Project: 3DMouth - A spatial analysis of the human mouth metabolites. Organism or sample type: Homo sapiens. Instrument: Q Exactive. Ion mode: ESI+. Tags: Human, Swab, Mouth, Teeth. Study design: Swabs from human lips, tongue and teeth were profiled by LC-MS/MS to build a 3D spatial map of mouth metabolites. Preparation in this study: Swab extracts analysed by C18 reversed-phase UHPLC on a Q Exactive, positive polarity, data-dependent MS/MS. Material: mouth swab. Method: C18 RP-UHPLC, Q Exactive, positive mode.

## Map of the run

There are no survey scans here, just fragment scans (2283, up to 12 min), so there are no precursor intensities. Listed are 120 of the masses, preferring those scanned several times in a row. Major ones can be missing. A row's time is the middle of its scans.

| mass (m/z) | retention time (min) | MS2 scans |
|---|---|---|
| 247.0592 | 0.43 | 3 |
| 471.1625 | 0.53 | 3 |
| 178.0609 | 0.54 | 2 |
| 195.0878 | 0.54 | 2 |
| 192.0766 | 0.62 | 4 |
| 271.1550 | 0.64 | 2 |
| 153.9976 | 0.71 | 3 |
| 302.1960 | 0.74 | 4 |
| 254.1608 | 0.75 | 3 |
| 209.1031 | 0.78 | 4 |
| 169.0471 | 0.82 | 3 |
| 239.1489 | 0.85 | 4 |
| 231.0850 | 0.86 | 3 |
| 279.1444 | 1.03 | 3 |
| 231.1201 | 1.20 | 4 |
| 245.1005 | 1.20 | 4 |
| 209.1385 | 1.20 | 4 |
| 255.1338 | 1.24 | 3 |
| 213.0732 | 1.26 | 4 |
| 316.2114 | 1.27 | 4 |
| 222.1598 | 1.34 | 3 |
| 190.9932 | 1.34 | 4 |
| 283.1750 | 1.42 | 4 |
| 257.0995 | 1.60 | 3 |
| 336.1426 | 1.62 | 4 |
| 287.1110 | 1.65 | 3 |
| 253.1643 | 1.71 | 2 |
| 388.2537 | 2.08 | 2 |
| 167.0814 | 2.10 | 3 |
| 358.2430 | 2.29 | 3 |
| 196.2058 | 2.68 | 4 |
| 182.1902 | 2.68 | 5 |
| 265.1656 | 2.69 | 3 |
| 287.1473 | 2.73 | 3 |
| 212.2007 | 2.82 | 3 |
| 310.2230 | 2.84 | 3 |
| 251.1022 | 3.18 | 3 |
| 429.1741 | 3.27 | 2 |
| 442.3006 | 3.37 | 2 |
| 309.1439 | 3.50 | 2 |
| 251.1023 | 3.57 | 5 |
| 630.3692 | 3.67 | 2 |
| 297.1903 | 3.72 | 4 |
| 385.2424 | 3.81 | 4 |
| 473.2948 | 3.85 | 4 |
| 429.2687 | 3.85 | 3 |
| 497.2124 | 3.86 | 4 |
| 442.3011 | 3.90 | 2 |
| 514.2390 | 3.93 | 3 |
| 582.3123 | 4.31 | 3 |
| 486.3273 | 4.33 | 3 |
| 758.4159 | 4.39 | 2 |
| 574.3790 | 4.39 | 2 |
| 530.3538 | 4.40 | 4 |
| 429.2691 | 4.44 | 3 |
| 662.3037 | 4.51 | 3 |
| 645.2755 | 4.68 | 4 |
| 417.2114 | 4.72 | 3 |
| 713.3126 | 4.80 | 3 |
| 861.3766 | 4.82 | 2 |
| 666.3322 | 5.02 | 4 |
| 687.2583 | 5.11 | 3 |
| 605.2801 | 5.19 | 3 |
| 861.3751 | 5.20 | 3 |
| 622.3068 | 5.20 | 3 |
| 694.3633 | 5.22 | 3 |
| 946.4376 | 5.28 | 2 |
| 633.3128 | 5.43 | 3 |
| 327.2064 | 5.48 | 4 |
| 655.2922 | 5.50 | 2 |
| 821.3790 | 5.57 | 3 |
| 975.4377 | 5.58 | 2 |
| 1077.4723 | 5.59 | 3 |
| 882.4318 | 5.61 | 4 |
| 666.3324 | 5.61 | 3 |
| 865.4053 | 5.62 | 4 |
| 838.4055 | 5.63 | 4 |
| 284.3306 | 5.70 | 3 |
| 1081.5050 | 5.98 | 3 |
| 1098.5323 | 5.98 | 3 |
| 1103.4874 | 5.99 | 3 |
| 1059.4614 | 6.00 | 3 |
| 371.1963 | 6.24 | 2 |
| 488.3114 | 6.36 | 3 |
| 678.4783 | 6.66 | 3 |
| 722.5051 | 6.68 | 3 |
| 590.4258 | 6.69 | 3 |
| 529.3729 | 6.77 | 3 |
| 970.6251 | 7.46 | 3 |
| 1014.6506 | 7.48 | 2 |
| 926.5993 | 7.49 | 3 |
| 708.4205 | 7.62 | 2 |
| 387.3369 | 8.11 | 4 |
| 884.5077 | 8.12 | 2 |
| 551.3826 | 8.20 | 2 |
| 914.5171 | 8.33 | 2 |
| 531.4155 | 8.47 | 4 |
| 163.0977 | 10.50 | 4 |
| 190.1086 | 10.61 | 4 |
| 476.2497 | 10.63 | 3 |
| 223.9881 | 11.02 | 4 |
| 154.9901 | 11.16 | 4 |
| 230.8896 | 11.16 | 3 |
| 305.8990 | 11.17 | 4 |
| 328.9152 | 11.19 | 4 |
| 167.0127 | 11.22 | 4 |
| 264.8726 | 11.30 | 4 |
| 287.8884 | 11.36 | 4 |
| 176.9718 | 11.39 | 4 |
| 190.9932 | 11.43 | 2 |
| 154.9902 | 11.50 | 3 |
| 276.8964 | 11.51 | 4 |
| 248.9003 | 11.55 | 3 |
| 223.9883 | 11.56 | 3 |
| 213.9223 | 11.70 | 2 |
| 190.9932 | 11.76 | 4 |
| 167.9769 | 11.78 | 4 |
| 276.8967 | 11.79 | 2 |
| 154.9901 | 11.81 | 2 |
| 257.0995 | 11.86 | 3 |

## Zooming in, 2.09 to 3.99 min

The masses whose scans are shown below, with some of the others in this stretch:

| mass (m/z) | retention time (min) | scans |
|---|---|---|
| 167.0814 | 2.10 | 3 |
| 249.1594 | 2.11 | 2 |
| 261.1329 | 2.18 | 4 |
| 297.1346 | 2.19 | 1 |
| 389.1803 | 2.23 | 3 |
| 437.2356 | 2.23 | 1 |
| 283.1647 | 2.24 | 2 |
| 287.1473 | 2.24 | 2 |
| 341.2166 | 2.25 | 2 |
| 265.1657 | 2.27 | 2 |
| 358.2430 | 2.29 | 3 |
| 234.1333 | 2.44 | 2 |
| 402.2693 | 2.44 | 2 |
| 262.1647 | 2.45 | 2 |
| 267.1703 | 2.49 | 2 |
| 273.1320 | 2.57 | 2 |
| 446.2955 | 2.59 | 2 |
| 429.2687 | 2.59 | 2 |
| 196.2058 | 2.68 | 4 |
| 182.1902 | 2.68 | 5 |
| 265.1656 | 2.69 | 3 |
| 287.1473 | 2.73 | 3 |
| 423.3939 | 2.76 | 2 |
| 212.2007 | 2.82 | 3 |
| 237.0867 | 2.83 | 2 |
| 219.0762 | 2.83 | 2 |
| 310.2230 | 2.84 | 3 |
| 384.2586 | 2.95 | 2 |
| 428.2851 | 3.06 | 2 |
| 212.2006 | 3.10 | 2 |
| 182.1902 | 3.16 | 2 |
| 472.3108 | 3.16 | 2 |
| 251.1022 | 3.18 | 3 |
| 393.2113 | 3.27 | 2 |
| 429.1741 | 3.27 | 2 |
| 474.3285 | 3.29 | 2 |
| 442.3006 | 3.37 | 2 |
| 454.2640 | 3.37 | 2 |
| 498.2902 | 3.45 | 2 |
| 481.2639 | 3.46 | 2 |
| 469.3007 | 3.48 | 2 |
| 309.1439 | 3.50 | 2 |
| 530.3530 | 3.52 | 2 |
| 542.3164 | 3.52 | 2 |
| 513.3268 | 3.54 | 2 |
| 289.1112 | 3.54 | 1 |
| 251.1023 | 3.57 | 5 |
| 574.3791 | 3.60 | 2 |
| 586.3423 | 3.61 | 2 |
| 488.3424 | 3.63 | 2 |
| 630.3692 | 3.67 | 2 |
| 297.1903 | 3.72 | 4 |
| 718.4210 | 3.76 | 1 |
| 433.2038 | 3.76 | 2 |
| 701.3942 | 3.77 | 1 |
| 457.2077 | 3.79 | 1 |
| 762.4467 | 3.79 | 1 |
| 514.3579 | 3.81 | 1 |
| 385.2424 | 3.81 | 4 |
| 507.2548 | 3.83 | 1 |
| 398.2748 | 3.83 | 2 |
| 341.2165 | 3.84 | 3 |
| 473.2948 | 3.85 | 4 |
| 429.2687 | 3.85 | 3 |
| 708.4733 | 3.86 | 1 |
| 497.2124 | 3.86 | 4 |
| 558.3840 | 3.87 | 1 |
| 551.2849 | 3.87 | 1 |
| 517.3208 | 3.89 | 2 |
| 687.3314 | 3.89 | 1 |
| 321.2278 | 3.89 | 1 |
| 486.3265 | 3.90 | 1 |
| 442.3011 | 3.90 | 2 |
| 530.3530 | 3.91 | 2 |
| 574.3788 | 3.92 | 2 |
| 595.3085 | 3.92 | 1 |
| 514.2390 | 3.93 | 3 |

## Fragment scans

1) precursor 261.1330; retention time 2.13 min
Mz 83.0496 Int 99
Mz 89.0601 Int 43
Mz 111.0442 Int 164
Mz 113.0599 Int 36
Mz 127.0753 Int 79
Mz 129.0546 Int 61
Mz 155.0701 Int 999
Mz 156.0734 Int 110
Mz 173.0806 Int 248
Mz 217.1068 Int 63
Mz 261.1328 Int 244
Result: Probably not a sample metabolite as such: magnesium adduct ion, MgC12H19N3O2+.

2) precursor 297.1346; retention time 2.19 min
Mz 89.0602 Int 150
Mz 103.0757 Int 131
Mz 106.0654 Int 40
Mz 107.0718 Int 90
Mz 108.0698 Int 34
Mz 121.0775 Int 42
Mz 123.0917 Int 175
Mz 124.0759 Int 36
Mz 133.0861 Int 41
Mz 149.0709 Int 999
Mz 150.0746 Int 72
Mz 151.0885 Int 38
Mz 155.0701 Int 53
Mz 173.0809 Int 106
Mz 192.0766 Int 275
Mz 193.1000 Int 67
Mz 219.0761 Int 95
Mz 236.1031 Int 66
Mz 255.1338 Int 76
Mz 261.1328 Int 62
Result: Ion formula probably C16H17N4O2+. Another ion of the same compound would help confirm this.

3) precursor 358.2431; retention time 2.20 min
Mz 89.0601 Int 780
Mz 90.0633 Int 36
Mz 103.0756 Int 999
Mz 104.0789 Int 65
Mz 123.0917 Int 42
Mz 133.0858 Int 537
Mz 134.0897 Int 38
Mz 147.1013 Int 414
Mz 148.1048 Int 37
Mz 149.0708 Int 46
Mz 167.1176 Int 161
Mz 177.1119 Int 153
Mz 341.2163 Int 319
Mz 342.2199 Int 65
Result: Precursor loses NH3 to 341.2163. Fragment formulas: 147.1013 C7H15O3+, 103.0756 C5H11O2+, 89.0601 C4H9O2+. [M+NH4]+ of C15H32O8, probably COCCOCCOCCOCCOCCOCCOCCO. Likely class: Organooxygen compounds.
Structure candidates for C15H32O8 [M+NH4]+, most likely first:
- COCCOCCOCCOCCOCCOCCOCCO 0.76
- not listed 0.24

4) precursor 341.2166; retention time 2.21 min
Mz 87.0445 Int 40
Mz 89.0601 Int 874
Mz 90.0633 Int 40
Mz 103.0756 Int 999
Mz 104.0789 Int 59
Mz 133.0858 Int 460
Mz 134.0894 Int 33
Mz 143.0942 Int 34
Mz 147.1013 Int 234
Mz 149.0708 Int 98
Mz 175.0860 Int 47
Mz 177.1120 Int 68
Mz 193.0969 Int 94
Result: Assigned product ions: 103.0756 C5H11O2+, 89.0601 C4H9O2+. [M+H]+ of C15H32O8; a weak lead is COCCOCCOCCOCCOCCOCCOCCO or something close to it. Likely class: Organooxygen compounds.
Structure candidates for C15H32O8 [M+H]+, most likely first:
- COCCOCCOCCOCCOCCOCCOCCO 0.40
- not listed 0.60

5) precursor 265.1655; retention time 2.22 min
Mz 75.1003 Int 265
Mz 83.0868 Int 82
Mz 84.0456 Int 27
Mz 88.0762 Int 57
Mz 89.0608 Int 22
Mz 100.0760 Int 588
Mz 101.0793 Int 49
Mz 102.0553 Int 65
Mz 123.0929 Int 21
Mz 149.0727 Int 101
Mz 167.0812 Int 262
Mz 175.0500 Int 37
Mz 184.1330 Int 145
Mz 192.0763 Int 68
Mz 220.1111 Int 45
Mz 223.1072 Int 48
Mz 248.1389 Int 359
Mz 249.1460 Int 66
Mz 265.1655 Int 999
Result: Precursor loses NH3 to 248.1389. Peaks explained: 248.1389 C13H18N3O2+, 184.1330 C10H18NO2+, 167.0812 C8H11N2O2+, 100.0760 C5H10NO+. Likely formula C13H20N4O2 ([M+H]+, ion C13H21N4O2+).

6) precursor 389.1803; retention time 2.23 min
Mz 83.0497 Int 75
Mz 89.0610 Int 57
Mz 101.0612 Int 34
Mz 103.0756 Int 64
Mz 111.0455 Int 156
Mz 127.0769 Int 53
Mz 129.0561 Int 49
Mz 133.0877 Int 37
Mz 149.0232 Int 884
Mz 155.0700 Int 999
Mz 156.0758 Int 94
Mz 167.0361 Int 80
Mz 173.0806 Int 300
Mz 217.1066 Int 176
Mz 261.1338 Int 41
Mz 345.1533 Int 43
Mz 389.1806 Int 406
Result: Assigned product ions: 217.1066 C10H17O5+, 173.0806 C8H13O4+, 149.0232 C8H5O3+, 111.0455 C6H7O2+. Tentatively 1,4,7,14,17-pentaoxacyclotricosane-8,13,18,23-tetrone, O=C1CCCCC(=O)OCCOC(=O)CCCCC(=O)OCCOCCO1 (C18H28O9, [M+H]+).
Structure candidates for C18H28O9 [M+H]+, most likely first:
- 1,4,7,14,17-pentaoxacyclotricosane-8,13,18,23-tetrone, O=C1CCCCC(=O)OCCOC(=O)CCCCC(=O)OCCOCCO1 0.65
- not listed 0.35

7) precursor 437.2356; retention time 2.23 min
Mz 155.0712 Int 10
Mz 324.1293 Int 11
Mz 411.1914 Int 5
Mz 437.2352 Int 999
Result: Composition C18H38NaO10+; not identified further. Another ion of the same compound would help confirm this.

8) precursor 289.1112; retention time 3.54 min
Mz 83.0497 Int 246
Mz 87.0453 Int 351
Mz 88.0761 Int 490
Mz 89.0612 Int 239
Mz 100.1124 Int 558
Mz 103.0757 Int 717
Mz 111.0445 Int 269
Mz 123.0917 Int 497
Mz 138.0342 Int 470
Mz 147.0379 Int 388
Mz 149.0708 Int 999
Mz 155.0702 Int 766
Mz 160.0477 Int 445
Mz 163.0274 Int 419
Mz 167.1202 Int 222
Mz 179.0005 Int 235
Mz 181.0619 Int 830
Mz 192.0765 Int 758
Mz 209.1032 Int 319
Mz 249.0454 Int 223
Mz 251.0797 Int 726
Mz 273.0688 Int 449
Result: Low-mass fragments fit 89.0612 C4H9O2+, 88.0761 C4H10NO+, 87.0453 C4H7O2+. Commonly read as 89.0612 (polyethylene glycol unit), though other structures fit.

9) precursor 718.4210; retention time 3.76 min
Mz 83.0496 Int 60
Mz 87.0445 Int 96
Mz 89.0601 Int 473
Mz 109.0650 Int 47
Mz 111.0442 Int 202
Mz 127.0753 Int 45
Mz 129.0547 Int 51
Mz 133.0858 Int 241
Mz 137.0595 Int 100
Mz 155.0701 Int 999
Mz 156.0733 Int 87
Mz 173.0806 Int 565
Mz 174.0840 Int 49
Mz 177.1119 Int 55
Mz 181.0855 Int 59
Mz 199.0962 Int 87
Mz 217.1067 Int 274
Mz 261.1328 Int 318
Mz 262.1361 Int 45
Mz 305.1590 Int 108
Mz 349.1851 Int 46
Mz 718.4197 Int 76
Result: Assigned ions: 261.1328 C12H21O6+, 217.1067 C10H17O5+, 173.0806 C8H13O4+, 89.0601 C4H9O2+. Likely formula C32H60O16 ([M+NH4]+, ion C32H64NO16+).

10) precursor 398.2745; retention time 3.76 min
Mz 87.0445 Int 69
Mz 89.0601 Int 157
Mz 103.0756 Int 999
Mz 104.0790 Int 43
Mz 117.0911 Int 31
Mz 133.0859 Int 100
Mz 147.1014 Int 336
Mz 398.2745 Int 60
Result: Peaks explained: 147.1014 C7H15O3+, 103.0756 C5H11O2+. Tentatively C=CCOCCOCCOCCOCCOCCOCCOCCOC (C18H36O8, [M+NH4]+). Likely class: Organooxygen compounds.
Structure candidates for C18H36O8 [M+NH4]+, most likely first:
- C=CCOCCOCCOCCOCCOCCOCCOCCOC 0.68
- not listed 0.32

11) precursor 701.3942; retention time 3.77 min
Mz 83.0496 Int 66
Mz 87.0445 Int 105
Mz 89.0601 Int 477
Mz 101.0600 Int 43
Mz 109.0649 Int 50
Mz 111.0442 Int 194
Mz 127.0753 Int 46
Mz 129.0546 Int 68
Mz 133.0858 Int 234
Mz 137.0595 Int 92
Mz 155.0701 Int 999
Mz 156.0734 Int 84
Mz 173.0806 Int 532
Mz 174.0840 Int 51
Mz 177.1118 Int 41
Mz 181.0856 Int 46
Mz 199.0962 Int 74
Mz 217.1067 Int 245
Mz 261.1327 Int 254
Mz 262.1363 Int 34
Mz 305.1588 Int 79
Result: Elutes with scan 9, and the two masses fit one molecule, C32H60O16, as [M+NH4]+ there and [M+H]+ here. The ion is then C32H61O16+.

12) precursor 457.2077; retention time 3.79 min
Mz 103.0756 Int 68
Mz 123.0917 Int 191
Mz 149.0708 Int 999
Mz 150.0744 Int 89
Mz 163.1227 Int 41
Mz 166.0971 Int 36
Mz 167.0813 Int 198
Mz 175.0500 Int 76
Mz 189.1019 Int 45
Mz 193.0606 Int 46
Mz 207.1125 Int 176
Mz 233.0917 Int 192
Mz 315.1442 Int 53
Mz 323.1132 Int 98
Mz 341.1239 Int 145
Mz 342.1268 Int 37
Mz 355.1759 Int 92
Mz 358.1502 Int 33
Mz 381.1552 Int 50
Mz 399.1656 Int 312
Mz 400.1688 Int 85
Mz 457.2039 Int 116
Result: Ion formula probably C20H34NaO10+. Another ion of the same compound would help confirm this. Much of the strong signal is not assigned to this ion.

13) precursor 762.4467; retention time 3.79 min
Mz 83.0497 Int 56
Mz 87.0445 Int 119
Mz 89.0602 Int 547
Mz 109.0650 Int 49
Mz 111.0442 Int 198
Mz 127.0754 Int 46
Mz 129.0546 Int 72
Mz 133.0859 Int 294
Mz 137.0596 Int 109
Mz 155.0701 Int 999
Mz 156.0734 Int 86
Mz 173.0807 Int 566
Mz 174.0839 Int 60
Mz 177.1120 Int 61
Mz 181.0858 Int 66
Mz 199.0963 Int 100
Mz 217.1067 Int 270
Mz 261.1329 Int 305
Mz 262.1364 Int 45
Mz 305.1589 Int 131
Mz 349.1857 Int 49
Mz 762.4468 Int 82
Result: Low-mass fragments fit 89.0602 C4H9O2+, 87.0445 C4H7O2+. Commonly read as 89.0602 (polyethylene glycol unit), though other structures fit.

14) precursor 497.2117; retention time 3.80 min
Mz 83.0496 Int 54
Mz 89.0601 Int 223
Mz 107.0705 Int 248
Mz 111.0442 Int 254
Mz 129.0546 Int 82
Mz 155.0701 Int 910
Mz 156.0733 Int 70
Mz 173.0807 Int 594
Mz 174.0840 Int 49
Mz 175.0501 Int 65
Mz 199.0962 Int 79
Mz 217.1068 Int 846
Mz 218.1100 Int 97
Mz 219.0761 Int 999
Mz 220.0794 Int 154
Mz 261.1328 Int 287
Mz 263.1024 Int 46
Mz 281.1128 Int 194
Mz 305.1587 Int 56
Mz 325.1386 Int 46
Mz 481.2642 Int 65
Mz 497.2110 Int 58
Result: Probably not a sample metabolite as such: magnesium adduct ion, MgC17H37N4O9S+.

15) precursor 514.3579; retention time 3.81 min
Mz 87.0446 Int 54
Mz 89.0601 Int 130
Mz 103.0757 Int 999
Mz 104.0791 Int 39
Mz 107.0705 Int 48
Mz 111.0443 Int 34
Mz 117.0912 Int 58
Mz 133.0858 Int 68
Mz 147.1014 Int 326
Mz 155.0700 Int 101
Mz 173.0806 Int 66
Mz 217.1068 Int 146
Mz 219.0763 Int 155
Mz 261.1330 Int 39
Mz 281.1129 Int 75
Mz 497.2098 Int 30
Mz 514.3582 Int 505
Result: Ion formula probably C24H52NO10+. Another ion of the same compound would help confirm this.

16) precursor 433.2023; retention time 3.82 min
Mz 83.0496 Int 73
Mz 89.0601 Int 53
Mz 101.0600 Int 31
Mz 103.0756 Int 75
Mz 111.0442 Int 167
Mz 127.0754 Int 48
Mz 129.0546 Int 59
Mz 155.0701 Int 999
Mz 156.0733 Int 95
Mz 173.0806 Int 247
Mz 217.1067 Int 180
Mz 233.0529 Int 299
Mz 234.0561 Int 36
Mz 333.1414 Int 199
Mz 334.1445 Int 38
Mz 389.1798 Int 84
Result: Ion formula probably C20H33O10+. A better scan would help confirm this.
Structure candidates for C20H32O10 [M+H]+, most likely first:
- 1,4,7,14,17,20-hexaoxacyclohexacosane-8,13,21,26-tetrone, O=C1CCCCC(=O)OCCOCCOC(=O)CCCCC(=O)OCCOCCO1 0.21
- not listed 0.79

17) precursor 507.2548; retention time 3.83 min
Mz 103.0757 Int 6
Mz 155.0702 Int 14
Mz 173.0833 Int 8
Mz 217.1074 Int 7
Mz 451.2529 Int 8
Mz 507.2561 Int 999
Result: Likely formula C22H44O10 ([M+K]+, ion C22H44KO10+). Another ion of the same compound would help confirm this.

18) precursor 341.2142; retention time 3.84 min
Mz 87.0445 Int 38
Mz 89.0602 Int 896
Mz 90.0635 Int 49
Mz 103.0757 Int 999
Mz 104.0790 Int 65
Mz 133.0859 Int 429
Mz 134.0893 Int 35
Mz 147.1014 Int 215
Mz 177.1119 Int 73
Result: Fragment formulas: 103.0757 C5H11O2+, 89.0602 C4H9O2+. [M+H]+ of C15H32O8; a weak lead is COCCOCCOCCOCCOCCOCCOCCO or something close to it. Likely class: Organooxygen compounds.
Structure candidates for C15H32O8 [M+H]+, most likely first:
- COCCOCCOCCOCCOCCOCCOCCO 0.50
- not listed 0.50

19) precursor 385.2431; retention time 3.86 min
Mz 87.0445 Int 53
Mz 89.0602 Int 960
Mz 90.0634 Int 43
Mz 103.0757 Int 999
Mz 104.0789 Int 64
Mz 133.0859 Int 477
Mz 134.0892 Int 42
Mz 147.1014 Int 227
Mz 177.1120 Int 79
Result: Fragments: 177.1120 C8H17O4+, 147.1014 C7H15O3+, 103.0757 C5H11O2+, 89.0602 C4H9O2+. Tentatively COCCOCCOCCOCCOCCOCCOCCOCCO (C17H36O9, [M+H]+). Likely class: Organooxygen compounds.
Structure candidates for C17H36O9 [M+H]+, most likely first:
- COCCOCCOCCOCCOCCOCCOCCOCCO 0.53
- not listed 0.47

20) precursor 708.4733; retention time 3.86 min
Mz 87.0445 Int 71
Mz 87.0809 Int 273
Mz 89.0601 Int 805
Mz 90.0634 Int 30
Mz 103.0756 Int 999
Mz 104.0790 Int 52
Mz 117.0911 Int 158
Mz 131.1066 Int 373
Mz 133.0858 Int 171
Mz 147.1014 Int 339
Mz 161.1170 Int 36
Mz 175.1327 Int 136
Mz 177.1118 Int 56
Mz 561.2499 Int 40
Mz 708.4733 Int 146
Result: Fragment formulas: 103.0756 C5H11O2+, 89.0601 C4H9O2+. Likely formula C32H66O15 ([M+NH4]+, ion C32H70NO15+). Likely class: Organooxygen compounds.

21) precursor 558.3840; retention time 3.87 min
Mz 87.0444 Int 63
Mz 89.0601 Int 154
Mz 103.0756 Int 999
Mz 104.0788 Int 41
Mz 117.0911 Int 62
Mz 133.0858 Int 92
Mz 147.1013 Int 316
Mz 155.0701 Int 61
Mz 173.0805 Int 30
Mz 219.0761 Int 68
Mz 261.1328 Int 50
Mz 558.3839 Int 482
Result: Assigned product ions: 147.1013 C7H15O3+, 103.0756 C5H11O2+, 89.0601 C4H9O2+. Likely formula C26H52O11 ([M+NH4]+, ion C26H56NO11+).
Structure candidates, most likely first:
- COCCOCCOCCOCCOCCOCCOCCOCCOCCCCC(=O)OC(C)(C)C as [M+NH4]+ (in silico) 0.08
- CCCNCCOCCOCCOCCOCCOCCOCCOCCOCCOCCOCCOC as [M+H]+ 0.07
- COCCOCCOCCOCCOCCOCCOCCOCCOC(C)C(=O)OC(C)CC(C)C as [M+NH4]+ 0.03
- not listed 0.82

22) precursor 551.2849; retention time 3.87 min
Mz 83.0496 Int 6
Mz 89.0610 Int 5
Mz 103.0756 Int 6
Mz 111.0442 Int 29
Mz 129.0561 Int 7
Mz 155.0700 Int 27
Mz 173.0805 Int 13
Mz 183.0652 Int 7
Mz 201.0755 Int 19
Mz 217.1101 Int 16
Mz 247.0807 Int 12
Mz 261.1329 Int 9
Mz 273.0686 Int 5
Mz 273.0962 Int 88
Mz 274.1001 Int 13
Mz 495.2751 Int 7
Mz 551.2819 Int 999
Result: Likely formula C24H48O11 ([M+K]+, ion C24H48KO11+). Another ion of the same compound would help confirm this.

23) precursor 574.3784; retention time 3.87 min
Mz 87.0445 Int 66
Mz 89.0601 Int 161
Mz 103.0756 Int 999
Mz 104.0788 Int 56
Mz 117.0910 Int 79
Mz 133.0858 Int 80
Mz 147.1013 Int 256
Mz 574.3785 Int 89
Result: Assigned product ions: 147.1013 C7H15O3+, 117.0910 C6H13O2+, 103.0756 C5H11O2+, 89.0601 C4H9O2+, 87.0445 C4H7O2+. Tentatively C=CCOCCOCCOCCOCCOCCOCCOCCOCCOCCOCCOCCOC (C26H52O12, [M+NH4]+). Likely class: Organooxygen compounds.
Structure candidates for C26H52O12 [M+NH4]+, most likely first:
- C=CCOCCOCCOCCOCCOCCOCCOCCOCCOCCOCCOCCOC 0.50
- COCCOCCOCCOCCOCCOCCOCCOCCOCCOCCOC1CCCCO1 0.06
- COCCOCCOCCOCCOCCOCCOCCOCCOCCOCCC(=O)OC(C)(C)C 0.05
- not listed 0.39

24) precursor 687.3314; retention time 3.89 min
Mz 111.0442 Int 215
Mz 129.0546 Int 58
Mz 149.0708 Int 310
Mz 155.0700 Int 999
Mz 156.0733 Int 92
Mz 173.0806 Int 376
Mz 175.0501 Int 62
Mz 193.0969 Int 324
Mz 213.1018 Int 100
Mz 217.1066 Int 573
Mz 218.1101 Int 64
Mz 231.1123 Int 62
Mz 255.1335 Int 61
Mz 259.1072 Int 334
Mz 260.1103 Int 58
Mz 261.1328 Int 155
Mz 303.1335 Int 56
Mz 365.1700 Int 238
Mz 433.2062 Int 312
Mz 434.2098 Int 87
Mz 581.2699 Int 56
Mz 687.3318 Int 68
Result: Peaks explained: 217.1066 C10H17O5+, 173.0806 C8H13O4+. Ion formula probably C32H51N2O14+.

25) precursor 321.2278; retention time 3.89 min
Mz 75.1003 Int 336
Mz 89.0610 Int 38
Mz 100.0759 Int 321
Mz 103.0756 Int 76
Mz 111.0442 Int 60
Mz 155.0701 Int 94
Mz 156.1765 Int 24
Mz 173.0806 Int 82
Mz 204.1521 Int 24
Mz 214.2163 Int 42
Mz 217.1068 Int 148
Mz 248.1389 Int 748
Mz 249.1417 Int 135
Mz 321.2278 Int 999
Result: Assigned ions: 248.1389 C13H18N3O2+, 111.0442 C6H7O2+, 103.0756 C5H11O2+, 100.0759 C5H10NO+. [M+H]+ of C17H28N4O2; a weak lead is CCN(CC)C(=O)Nc1ccc(C)c(NC(=O)N(CC)CC)c1 or something close to it.
Structure candidates for C17H28N4O2 [M+H]+, most likely first:
- CCN(CC)C(=O)Nc1ccc(C)c(NC(=O)N(CC)CC)c1 0.31
- CCN(CC)C(=O)Nc1cccc(NC(=O)N(CC)CC)c1C 0.04
- not listed 0.65

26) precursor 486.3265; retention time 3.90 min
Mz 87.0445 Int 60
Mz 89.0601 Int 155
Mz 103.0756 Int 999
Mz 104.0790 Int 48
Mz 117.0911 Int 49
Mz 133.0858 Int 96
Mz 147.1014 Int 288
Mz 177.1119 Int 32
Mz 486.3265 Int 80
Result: Elutes with scan 17, and the two masses fit one molecule, C22H44O10, as [M+K]+ there and [M+NH4]+ here. Assigned ions: 147.1014 C7H15O3+, 103.0756 C5H11O2+, 89.0601 C4H9O2+. Tentatively C=CCOCCOCCOCCOCCOCCOCCOCCOCCOCCOC (C22H44O10, [M+NH4]+). Likely class: Organooxygen compounds.
Structure candidates for C22H44O10 [M+NH4]+, most likely first:
- C=CCOCCOCCOCCOCCOCCOCCOCCOCCOCCOC 0.60
- not listed 0.40

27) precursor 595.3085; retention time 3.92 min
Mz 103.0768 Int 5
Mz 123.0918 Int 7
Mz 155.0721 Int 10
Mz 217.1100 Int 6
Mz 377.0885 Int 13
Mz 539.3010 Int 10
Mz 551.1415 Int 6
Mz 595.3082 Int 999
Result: Comes out with scan 23, and together they fit one molecule, C26H52O12, as [M+NH4]+ there and [M+K]+ here. That would make the ion C26H52KO12+.

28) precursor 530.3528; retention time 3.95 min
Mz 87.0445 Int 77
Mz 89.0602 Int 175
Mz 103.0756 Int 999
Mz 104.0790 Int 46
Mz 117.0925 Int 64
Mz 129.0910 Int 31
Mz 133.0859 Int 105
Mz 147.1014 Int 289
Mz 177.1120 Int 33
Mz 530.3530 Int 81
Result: Elutes with scan 22, and the two masses fit one molecule, C24H48O11, as [M+K]+ there and [M+NH4]+ here. Assigned product ions: 147.1014 C7H15O3+, 103.0756 C5H11O2+, 89.0602 C4H9O2+, 87.0445 C4H7O2+. Tentatively C=CCOCCOCCOCCOCCOCCOCCOCCOCCOCCOCCOC (C24H48O11, [M+NH4]+).
Structure candidates for C24H48O11 [M+NH4]+, most likely first:
- C=CCOCCOCCOCCOCCOCCOCCOCCOCCOCCOCCOC 0.55
- C=COCCCOCCOCCOCCOCCOCCOCCOCCOCCOCCOC 0.03
- not listed 0.42

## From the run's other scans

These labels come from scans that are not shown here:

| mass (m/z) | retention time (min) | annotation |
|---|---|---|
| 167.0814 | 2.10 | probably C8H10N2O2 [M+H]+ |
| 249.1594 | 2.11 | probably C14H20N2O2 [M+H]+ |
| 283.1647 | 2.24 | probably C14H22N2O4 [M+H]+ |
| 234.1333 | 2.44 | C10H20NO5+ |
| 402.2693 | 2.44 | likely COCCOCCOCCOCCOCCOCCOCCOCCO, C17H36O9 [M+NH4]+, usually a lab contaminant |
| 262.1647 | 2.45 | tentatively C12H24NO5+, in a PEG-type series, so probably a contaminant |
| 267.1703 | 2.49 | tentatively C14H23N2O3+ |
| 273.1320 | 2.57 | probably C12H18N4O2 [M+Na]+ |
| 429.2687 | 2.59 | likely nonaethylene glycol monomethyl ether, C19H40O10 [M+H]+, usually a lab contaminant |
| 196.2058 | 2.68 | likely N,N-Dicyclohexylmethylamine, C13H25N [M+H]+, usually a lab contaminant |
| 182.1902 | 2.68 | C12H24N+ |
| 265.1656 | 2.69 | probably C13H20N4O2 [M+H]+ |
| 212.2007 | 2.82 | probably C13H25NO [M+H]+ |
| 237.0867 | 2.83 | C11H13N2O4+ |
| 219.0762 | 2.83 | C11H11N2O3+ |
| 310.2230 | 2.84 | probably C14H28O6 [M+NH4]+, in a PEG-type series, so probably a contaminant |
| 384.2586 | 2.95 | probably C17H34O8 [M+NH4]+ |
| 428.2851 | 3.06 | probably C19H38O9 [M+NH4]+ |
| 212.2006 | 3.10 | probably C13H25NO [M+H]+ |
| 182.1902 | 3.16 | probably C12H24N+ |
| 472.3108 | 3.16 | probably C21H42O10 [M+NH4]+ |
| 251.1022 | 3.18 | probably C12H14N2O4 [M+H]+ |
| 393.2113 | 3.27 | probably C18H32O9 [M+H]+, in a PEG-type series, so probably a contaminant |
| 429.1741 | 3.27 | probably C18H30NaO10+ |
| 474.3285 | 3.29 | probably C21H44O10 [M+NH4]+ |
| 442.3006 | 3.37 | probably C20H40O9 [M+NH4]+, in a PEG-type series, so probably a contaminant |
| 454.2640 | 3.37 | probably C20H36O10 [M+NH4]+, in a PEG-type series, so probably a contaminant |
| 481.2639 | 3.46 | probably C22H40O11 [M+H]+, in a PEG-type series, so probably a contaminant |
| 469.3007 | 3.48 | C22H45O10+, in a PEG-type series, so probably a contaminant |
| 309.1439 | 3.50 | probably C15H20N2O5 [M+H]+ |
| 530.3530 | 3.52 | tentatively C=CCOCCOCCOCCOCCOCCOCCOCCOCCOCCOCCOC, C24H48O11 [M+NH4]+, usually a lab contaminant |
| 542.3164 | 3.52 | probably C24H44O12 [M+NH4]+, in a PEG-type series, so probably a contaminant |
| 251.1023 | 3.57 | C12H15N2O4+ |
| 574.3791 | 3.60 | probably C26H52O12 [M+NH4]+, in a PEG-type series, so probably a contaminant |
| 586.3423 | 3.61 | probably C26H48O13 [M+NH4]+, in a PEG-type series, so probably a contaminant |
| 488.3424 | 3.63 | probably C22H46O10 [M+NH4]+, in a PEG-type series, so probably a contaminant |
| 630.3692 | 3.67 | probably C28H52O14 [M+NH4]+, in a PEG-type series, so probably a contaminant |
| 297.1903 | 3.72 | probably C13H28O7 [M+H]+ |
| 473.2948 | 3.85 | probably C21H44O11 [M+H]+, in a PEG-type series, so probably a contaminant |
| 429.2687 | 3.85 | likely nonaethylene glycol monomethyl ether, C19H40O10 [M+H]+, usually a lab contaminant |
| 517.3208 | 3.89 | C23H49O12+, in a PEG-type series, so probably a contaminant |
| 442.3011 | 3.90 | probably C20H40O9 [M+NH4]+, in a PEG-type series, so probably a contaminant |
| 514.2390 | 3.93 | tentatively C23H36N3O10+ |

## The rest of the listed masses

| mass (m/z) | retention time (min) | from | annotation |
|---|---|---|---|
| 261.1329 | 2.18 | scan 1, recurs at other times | probably a magnesium adduct ion (perhaps background, or a peak's tail) |
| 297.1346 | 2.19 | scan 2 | tentatively C16H17N4O2+ |
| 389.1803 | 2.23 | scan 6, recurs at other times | tentatively 1,4,7,14,17-pentaoxacyclotricosane-8,13,18,23-tetrone, C18H28O9 [M+H]+, usually a lab contaminant (perhaps background, or a peak's tail) |
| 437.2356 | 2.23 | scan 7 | probably C18H38NaO10+ |
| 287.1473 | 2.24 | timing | probably [M+Na]+ of the molecule that gives 265.1657 (C13H20N4O2) |
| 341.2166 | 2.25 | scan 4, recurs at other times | tentatively COCCOCCOCCOCCOCCOCCOCCO or an isomer, C15H32O8 [M+H]+, usually a lab contaminant (perhaps background, or a peak's tail) |
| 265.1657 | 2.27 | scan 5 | probably C13H20N4O2 [M+H]+ |
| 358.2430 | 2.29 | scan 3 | likely COCCOCCOCCOCCOCCOCCOCCO, C15H32O8 [M+NH4]+, usually a lab contaminant |
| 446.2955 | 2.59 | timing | probably [M+NH4]+ of the molecule that gives 429.2687 (likely nonaethylene glycol monomethyl ether), usually a lab contaminant |
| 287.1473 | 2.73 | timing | probably [M+Na]+ of the molecule that gives 265.1656 (C13H20N4O2) |
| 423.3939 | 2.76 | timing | probably [2M+H]+ of the molecule that gives 212.2007 (C13H25NO) |
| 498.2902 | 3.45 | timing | probably [M+NH4]+ of the molecule that gives 481.2639 (C22H40O11), in a PEG-type series, so probably a contaminant |
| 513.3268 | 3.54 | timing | probably [M+H]+ of the molecule that gives 530.3530 (tentatively C=CCOCCOCCOCCOCCOCCOCCOCCOCCOCCOCCOC), usually a lab contaminant |
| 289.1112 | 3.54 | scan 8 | unlabelled |
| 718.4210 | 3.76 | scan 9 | probably C32H60O16 [M+NH4]+, in a PEG-type series, so probably a contaminant |
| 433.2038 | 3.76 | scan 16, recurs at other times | tentatively C20H33O10+ (perhaps background, or a peak's tail) |
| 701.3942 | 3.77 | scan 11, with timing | probably [M+H]+ of the molecule that gives 718.4210 (C32H60O16), in a PEG-type series, so probably a contaminant |
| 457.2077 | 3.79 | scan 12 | tentatively C20H34NaO10+ (the spectrum may be mixed) |
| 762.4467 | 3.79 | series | probably an ethoxylated polymer, in a series with steps of C2H4O |
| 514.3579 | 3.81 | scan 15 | tentatively C24H52NO10+, in a PEG-type series, so probably a contaminant |
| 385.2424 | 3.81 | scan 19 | tentatively COCCOCCOCCOCCOCCOCCOCCOCCO, C17H36O9 [M+H]+, usually a lab contaminant |
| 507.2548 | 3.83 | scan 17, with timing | probably [M+K]+ of the molecule that gives 486.3265 (tentatively C=CCOCCOCCOCCOCCOCCOCCOCCOCCOCCOC), usually a lab contaminant |
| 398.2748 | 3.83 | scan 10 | tentatively C=CCOCCOCCOCCOCCOCCOCCOCCOC, C18H36O8 [M+NH4]+, usually a lab contaminant |
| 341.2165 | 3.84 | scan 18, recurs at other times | tentatively COCCOCCOCCOCCOCCOCCOCCO or an isomer, C15H32O8 [M+H]+, usually a lab contaminant (perhaps background, or a peak's tail) |
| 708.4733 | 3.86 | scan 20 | probably C32H66O15 [M+NH4]+, in a PEG-type series, so probably a contaminant |
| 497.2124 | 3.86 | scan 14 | probably a magnesium adduct ion |
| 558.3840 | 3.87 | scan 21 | probably C26H52O11 [M+NH4]+, in a PEG-type series, so probably a contaminant |
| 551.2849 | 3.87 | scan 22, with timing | probably [M+K]+ of the molecule that gives 530.3530 (tentatively C=CCOCCOCCOCCOCCOCCOCCOCCOCCOCCOCCOC), usually a lab contaminant |
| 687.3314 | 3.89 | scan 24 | tentatively C32H51N2O14+ |
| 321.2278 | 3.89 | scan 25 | tentatively CCN(CC)C(=O)Nc1ccc(C)c(NC(=O)N(CC)CC)c1 or an isomer, C17H28N4O2 [M+H]+ |
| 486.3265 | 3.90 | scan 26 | tentatively C=CCOCCOCCOCCOCCOCCOCCOCCOCCOCCOC, C22H44O10 [M+NH4]+, usually a lab contaminant |
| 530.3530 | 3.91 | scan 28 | tentatively C=CCOCCOCCOCCOCCOCCOCCOCCOCCOCCOCCOC, C24H48O11 [M+NH4]+, usually a lab contaminant |
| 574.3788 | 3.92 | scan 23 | tentatively C=CCOCCOCCOCCOCCOCCOCCOCCOCCOCCOCCOCCOC, C26H52O12 [M+NH4]+, usually a lab contaminant |
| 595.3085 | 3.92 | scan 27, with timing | probably [M+K]+ of the molecule that gives 574.3788 (tentatively C=CCOCCOCCOCCOCCOCCOCCOCCOCCOCCOCCOCCOC), usually a lab contaminant |

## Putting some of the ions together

- At 2.27 min, 2 masses probably come from one molecule, C13H20N4O2: 265.1657 [M+H]+ and 287.1473 [M+Na]+.
- At 2.59 min, 2 masses probably come from one molecule, likely nonaethylene glycol monomethyl ether (C19H40O10), usually a lab contaminant: 429.2687 [M+H]+ and 446.2955 [M+NH4]+.
- At 2.69 min, 2 masses probably come from one molecule, C13H20N4O2: 265.1656 [M+H]+ and 287.1473 [M+Na]+.
- At 2.82 min, 2 masses probably come from one molecule, C13H25NO: 212.2007 [M+H]+ and 423.3939 [2M+H]+.
- At 3.46 min, 2 masses probably come from one molecule, C22H40O11, in a PEG-type series, so probably a contaminant: 481.2639 [M+H]+ and 498.2902 [M+NH4]+.
- At 3.52 min, 2 masses probably come from one molecule, tentatively C=CCOCCOCCOCCOCCOCCOCCOCCOCCOCCOCCOC (C24H48O11), usually a lab contaminant: 530.3530 [M+NH4]+ and 513.3268 [M+H]+.
- At 3.76 min, 2 masses probably come from one molecule, C32H60O16, in a PEG-type series, so probably a contaminant: 718.4210 [M+NH4]+ and 701.3942 [M+H]+.
- At 3.90 min, 2 masses probably come from one molecule, tentatively C=CCOCCOCCOCCOCCOCCOCCOCCOCCOCCOC (C22H44O10), usually a lab contaminant: 486.3265 [M+NH4]+ and 507.2548 [M+K]+.
- At 3.91 min, 2 masses probably come from one molecule, tentatively C=CCOCCOCCOCCOCCOCCOCCOCCOCCOCCOCCOC (C24H48O11), usually a lab contaminant: 530.3530 [M+NH4]+ and 551.2849 [M+K]+.
- At 3.92 min, 2 masses probably come from one molecule, tentatively C=CCOCCOCCOCCOCCOCCOCCOCCOCCOCCOCCOCCOC (C26H52O12), usually a lab contaminant: 574.3788 [M+NH4]+ and 595.3085 [M+K]+.